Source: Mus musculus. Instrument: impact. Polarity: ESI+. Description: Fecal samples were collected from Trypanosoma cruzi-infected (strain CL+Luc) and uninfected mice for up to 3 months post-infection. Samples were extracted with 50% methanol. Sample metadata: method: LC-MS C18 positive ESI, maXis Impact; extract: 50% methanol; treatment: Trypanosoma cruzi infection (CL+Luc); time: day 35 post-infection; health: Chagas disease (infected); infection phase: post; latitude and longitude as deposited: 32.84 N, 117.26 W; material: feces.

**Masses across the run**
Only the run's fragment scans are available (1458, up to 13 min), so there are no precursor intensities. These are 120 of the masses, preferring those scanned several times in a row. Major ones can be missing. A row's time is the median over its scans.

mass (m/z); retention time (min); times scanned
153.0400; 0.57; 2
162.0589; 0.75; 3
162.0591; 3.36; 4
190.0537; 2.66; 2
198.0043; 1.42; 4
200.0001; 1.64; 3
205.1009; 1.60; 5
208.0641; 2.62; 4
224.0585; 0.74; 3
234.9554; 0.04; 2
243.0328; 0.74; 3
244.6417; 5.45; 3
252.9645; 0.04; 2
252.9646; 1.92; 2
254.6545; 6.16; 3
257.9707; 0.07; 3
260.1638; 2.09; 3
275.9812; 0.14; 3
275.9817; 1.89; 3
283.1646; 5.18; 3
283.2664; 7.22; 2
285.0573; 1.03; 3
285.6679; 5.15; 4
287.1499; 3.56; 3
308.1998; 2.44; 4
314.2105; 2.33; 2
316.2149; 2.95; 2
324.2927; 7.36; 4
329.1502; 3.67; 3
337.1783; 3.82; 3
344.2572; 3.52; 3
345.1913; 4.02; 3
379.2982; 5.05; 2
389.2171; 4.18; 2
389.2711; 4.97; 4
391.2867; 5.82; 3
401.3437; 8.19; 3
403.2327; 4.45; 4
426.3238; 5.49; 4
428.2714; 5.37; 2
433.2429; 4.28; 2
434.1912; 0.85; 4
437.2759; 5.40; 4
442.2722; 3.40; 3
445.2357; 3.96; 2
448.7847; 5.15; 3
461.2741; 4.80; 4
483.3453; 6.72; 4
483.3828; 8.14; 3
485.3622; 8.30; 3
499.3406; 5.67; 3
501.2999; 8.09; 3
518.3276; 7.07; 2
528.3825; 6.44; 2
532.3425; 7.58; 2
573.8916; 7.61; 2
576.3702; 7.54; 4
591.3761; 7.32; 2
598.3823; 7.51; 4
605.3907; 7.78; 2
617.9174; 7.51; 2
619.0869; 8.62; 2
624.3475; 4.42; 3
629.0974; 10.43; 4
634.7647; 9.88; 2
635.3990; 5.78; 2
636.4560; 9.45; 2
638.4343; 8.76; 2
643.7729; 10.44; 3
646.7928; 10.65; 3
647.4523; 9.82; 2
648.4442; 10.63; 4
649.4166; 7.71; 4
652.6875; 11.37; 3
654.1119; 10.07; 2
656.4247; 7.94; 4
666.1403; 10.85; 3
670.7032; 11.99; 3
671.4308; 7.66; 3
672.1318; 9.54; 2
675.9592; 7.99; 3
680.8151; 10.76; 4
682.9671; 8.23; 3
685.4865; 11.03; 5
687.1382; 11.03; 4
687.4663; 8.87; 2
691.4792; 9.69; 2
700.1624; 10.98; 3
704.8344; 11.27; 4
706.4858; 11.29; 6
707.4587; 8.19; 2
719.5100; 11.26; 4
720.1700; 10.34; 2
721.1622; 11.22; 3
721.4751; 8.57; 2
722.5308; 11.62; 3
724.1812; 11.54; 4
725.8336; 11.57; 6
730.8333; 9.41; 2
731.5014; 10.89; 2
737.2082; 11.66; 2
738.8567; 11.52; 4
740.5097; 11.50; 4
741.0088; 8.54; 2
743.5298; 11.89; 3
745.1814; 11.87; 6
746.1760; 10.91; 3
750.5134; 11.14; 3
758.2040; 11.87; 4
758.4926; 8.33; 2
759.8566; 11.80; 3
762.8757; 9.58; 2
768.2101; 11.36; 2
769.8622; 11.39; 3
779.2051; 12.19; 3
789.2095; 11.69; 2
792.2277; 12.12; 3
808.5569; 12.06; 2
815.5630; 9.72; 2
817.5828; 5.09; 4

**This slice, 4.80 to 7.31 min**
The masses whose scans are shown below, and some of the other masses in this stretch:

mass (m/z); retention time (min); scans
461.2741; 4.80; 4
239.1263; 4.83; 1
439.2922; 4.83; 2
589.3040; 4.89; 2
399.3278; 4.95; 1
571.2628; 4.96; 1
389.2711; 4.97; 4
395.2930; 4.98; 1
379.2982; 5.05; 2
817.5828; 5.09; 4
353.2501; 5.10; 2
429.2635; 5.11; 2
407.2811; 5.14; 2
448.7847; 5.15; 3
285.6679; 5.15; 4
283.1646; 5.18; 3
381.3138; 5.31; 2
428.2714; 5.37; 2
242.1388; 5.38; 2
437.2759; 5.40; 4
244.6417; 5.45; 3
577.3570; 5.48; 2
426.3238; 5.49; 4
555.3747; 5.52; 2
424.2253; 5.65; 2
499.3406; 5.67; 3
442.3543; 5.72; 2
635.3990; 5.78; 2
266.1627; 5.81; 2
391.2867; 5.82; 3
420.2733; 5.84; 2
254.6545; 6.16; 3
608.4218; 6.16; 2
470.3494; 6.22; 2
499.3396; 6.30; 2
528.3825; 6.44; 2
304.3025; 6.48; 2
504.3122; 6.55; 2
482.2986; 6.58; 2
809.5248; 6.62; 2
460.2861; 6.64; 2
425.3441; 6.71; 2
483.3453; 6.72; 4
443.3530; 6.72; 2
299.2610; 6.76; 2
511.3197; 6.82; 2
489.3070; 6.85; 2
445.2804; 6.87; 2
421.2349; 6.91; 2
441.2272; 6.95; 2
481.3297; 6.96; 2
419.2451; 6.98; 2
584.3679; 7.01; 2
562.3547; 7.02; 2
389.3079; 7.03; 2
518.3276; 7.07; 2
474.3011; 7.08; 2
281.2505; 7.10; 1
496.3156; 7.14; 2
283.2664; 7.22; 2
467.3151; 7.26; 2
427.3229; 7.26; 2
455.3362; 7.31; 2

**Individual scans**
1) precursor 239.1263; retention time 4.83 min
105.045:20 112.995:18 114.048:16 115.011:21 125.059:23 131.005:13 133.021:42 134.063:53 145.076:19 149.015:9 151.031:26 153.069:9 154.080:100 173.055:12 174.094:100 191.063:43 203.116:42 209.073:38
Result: Not annotated.

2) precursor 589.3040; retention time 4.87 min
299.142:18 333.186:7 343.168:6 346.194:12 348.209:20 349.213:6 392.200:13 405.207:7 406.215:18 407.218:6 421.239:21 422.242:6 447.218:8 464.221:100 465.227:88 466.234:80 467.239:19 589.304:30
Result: Ion C33H41N4O6+, likely [M+H]+ of C33H40N4O6; structure open. Class: Tetrapyrroles and derivatives.
Annotated peaks: 299.142 = C17H19N2O3+ | 333.186 = C23H25O2+ | 343.168 = C19H23N2O4+ | 346.194 = C22H24N3O+ | 348.209 = C22H26N3O+ | 392.200 = C23H26N3O3+ | 406.215 = C24H28N3O3+ | 447.218 = C28H31O5+ | 464.221 = C26H30N3O5+ | 465.227 = C26H31N3O5+• | 466.234 = C26H32N3O5+ | 589.304 = C33H41N4O6+ (precursor)
Candidates for C33H40N4O6 [M+H]+, with the chance of each: CC=C1C(=CC2=NC(=Cc3[nH]c(CC4NC(=O)C(CC)=C4C)c(C)c3CCC(=O)O)C(CCC(=O)O)=C2C)NC(=O)C1C (in silico) 0.13 | none of these 0.87

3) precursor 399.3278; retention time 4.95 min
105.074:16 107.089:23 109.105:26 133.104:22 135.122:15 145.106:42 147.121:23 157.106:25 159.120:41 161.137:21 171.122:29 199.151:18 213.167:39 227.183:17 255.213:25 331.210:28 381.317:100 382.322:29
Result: Ion formula C27H43O2+; adduct and structure open. This scan alone may not settle the call. Much of the strong signal is not assigned to this ion.

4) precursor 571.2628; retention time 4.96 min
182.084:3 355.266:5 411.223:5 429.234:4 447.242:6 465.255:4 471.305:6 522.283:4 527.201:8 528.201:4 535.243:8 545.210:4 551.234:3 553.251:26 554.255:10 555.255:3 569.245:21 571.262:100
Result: Formula candidates: C29H39N4O6S+, score 0.08. Neutral losses: H2O to 553.251, 2 H2O to 535.243.

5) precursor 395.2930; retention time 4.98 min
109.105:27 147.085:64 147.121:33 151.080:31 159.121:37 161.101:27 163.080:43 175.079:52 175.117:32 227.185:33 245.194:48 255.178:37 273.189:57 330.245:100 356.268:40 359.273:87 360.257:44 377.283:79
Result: Ion formula C22H39N2O4+; adduct and structure open. This scan alone may not settle the call. Much of the strong signal is not assigned to this ion.

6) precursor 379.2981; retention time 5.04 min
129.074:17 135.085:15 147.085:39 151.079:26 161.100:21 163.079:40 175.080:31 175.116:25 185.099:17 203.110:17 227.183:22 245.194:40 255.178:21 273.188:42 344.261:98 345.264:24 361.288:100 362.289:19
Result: Best ion formula, uncertain: C22H39N2O3+. This scan alone may not settle the call. Much of the strong signal is not assigned to this ion.

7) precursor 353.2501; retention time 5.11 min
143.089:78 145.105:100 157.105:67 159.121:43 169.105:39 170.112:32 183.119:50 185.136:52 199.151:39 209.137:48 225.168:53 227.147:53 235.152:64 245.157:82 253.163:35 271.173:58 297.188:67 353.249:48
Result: Best ion formula, uncertain: C24H33O2+. This scan alone may not settle the call. Much of the strong signal is not assigned to this ion.

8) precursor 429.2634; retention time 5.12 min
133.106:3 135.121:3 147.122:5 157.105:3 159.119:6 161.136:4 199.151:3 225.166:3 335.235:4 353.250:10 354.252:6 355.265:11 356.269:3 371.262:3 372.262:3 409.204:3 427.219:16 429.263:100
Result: Ion C24H38NaO5+, likely [M+Na]+ of C24H38O5; structure open.

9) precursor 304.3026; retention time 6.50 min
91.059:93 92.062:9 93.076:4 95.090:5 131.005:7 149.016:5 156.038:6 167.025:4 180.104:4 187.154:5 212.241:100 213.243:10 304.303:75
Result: Ion formula C21H38N+; adduct and structure open. This scan alone may not settle the call. Much of the strong signal is not assigned to this ion.

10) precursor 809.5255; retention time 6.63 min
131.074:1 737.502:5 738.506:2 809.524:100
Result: Ion C39H78NaO15+, likely [M+Na]+ of C39H78O15; structure open. Another ion of the same compound would help confirm this.
Annotated peaks: 737.502 = C36H74NaO13+ | 809.524 = C39H78NaO15+ (precursor)

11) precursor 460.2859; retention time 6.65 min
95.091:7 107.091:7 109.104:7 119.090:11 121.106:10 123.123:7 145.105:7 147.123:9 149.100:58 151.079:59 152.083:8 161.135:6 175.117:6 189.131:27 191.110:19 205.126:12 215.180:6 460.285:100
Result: No annotation.

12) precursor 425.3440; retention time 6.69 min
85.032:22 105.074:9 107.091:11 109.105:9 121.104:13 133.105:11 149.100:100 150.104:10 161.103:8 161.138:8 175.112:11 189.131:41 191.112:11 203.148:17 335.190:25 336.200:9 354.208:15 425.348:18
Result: Best ion formula, uncertain: C29H45O2+. Much of the strong signal is not assigned to this ion.

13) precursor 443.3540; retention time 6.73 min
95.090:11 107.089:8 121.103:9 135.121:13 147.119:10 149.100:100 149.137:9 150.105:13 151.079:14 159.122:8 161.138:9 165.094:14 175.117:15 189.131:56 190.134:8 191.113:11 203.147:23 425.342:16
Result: Best ion formula, uncertain: C29H47O3+. This scan alone may not settle the call. Much of the strong signal is not assigned to this ion.

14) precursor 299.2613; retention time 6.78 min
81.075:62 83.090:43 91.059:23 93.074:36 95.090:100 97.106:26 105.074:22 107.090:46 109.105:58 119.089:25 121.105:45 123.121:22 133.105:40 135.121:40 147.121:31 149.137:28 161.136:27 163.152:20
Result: Ion formula C18H35O3+; adduct and structure open. This scan alone may not settle the call. Much of the strong signal is not assigned to this ion.

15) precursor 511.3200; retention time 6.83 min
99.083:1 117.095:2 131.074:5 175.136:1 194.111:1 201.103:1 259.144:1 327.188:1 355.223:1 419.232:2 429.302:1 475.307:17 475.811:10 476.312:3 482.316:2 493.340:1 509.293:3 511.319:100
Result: Best ion formula, uncertain: C26H49NaO6P+. Another ion of the same compound would help confirm this.

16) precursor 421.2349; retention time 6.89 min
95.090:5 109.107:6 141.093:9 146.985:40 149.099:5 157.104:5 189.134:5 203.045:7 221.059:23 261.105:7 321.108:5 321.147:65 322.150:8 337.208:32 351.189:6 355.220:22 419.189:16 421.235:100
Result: Tentatively Tri(butoxyethyl)phosphate, CCCCOCCOP(=O)(OCCOCCCC)OCCOCCCC (C18H39O7P, [M+Na]+). Class: Organic phosphoric acids and derivatives.
Annotated peaks: 141.093 = C8H13O2+ | 146.985 = C4H4O4P+ | 203.045 = C6H13NaO4P+ | 321.108 = C11H23NaO7P+ | 321.147 = C12H27NaO6P+ | 421.235 = C18H39NaO7P+ (precursor)
Candidates for C18H39O7P [M+Na]+, with the chance of each: Tri(butoxyethyl)phosphate, CCCCOCCOP(=O)(OCCOCCCC)OCCOCCCC 0.66 | none of these 0.34

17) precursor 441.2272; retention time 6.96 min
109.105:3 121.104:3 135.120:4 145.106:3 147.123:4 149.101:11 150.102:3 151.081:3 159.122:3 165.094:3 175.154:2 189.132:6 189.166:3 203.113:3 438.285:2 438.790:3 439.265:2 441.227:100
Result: Ion formula C24H34NaO6+; adduct and structure open. This scan alone may not settle the call.

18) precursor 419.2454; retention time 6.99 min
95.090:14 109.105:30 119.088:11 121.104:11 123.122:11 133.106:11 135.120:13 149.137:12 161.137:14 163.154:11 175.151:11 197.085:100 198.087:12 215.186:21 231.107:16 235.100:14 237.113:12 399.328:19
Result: Best ion formula, uncertain: C24H35O6+. This scan alone may not settle the call. Much of the strong signal is not assigned to this ion.

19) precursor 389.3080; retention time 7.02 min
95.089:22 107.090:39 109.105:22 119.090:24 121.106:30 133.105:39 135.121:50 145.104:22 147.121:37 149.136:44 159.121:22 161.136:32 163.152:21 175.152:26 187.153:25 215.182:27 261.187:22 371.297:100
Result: Ion formula C25H41O3+; adduct and structure open. This scan alone may not settle the call. Much of the strong signal is not assigned to this ion.

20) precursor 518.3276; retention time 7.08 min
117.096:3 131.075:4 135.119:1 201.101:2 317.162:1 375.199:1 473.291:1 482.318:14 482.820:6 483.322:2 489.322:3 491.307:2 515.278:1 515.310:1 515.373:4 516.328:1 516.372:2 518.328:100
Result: Best ion formula, uncertain: C26H49NO7P+. This scan alone may not settle the call.

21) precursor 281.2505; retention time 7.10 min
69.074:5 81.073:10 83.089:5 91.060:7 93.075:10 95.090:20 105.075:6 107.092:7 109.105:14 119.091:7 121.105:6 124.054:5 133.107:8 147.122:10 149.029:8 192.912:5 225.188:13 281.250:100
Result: Best ion formula, uncertain: C18H33O2+. This scan alone may not settle the call.

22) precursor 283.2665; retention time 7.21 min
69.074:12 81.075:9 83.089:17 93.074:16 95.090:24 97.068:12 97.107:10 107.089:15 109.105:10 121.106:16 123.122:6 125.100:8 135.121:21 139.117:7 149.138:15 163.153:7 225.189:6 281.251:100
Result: Best ion formula, uncertain: C18H35O2+. Much of the strong signal is not assigned to this ion.

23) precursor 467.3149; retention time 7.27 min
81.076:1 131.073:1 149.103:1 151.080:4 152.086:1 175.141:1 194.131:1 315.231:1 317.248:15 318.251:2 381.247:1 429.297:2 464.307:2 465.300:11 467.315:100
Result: Best ion formula, uncertain: C28H44NaO4+. This scan alone may not settle the call.

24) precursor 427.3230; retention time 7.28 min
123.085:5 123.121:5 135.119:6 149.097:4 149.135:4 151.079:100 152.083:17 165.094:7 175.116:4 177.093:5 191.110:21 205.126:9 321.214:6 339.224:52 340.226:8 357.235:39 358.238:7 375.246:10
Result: Best ion formula, uncertain: C28H43O3+. Much of the strong signal is not assigned to this ion.

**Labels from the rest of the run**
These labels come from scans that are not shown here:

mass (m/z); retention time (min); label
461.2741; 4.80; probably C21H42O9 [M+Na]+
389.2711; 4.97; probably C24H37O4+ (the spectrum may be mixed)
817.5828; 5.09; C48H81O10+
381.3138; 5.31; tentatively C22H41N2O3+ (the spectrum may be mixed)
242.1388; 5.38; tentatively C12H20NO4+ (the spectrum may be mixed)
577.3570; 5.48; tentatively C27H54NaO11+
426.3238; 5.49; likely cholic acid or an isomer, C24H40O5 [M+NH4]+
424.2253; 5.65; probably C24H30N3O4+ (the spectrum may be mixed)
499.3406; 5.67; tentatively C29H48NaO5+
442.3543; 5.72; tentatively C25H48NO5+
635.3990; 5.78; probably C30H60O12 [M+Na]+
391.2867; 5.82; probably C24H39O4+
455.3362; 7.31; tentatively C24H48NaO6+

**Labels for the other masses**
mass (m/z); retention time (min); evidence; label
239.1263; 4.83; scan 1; unknown
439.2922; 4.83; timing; probably [M+H]+ of the molecule that gives 461.2741 (C21H42O9)
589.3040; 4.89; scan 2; probably C33H40N4O6 [M+H]+
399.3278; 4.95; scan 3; probably C27H43O2+ (the spectrum may be mixed)
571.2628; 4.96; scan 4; unknown
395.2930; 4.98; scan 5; probably C22H39N2O4+ (the spectrum may be mixed)
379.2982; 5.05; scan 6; tentatively C22H39N2O3+ (the spectrum may be mixed)
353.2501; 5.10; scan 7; tentatively C24H33O2+ (the spectrum may be mixed)
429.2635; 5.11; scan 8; probably C24H38O5 [M+Na]+
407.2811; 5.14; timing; probably [M+H]+ of the molecule that gives 429.2635 (C24H38O5)
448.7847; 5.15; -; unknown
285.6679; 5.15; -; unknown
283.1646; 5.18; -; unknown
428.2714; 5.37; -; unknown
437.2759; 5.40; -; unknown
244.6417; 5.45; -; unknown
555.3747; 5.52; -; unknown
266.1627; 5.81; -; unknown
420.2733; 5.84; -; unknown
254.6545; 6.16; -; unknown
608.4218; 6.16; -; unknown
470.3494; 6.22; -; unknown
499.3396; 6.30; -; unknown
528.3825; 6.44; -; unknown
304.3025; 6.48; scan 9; probably C21H38N+ (the spectrum may be mixed)
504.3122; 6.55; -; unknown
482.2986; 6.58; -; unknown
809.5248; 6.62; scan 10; probably C39H78O15 [M+Na]+
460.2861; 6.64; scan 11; unknown
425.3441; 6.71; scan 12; tentatively C29H45O2+ (the spectrum may be mixed)
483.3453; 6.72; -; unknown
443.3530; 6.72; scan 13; tentatively C29H47O3+ (the spectrum may be mixed)
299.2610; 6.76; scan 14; probably C18H35O3+ (the spectrum may be mixed)
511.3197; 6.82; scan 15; tentatively C26H49NaO6P+, in a PEG-type series, so probably a contaminant
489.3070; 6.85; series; probably an ethoxylated polymer, in a series 44.026 Da apart in neutral mass
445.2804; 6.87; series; probably an ethoxylated polymer, in a series 44.026 Da apart in neutral mass
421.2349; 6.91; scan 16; tentatively Tri(butoxyethyl)phosphate, C18H39O7P [M+Na]+, usually a lab contaminant
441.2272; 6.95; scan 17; probably C24H34NaO6+
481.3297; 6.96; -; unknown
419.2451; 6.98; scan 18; tentatively C24H35O6+ (the spectrum may be mixed)
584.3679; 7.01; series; probably an ethoxylated polymer, in a series 44.026 Da apart in neutral mass
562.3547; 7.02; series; probably an ethoxylated polymer, in a series 44.026 Da apart in neutral mass
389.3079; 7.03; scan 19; probably C25H41O3+ (the spectrum may be mixed)
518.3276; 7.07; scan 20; tentatively C26H49NO7P+, in a PEG-type series, so probably a contaminant
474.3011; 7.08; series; probably an ethoxylated polymer, in a series 44.026 Da apart in neutral mass
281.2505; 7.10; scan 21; tentatively C18H33O2+
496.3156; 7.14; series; probably an ethoxylated polymer, in a series 44.026 Da apart in neutral mass
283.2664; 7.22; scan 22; tentatively C18H35O2+ (the spectrum may be mixed)
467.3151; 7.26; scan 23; tentatively C28H44NaO4+
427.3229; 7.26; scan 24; tentatively C28H43O3+ (the spectrum may be mixed)

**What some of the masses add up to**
- At 4.80 min, 2 masses probably come from one molecule, C21H42O9: 461.2741 [M+Na]+ and 439.2922 [M+H]+.
- At 5.11 min, 2 masses probably come from one molecule, C24H38O5: 429.2635 [M+Na]+ and 407.2811 [M+H]+.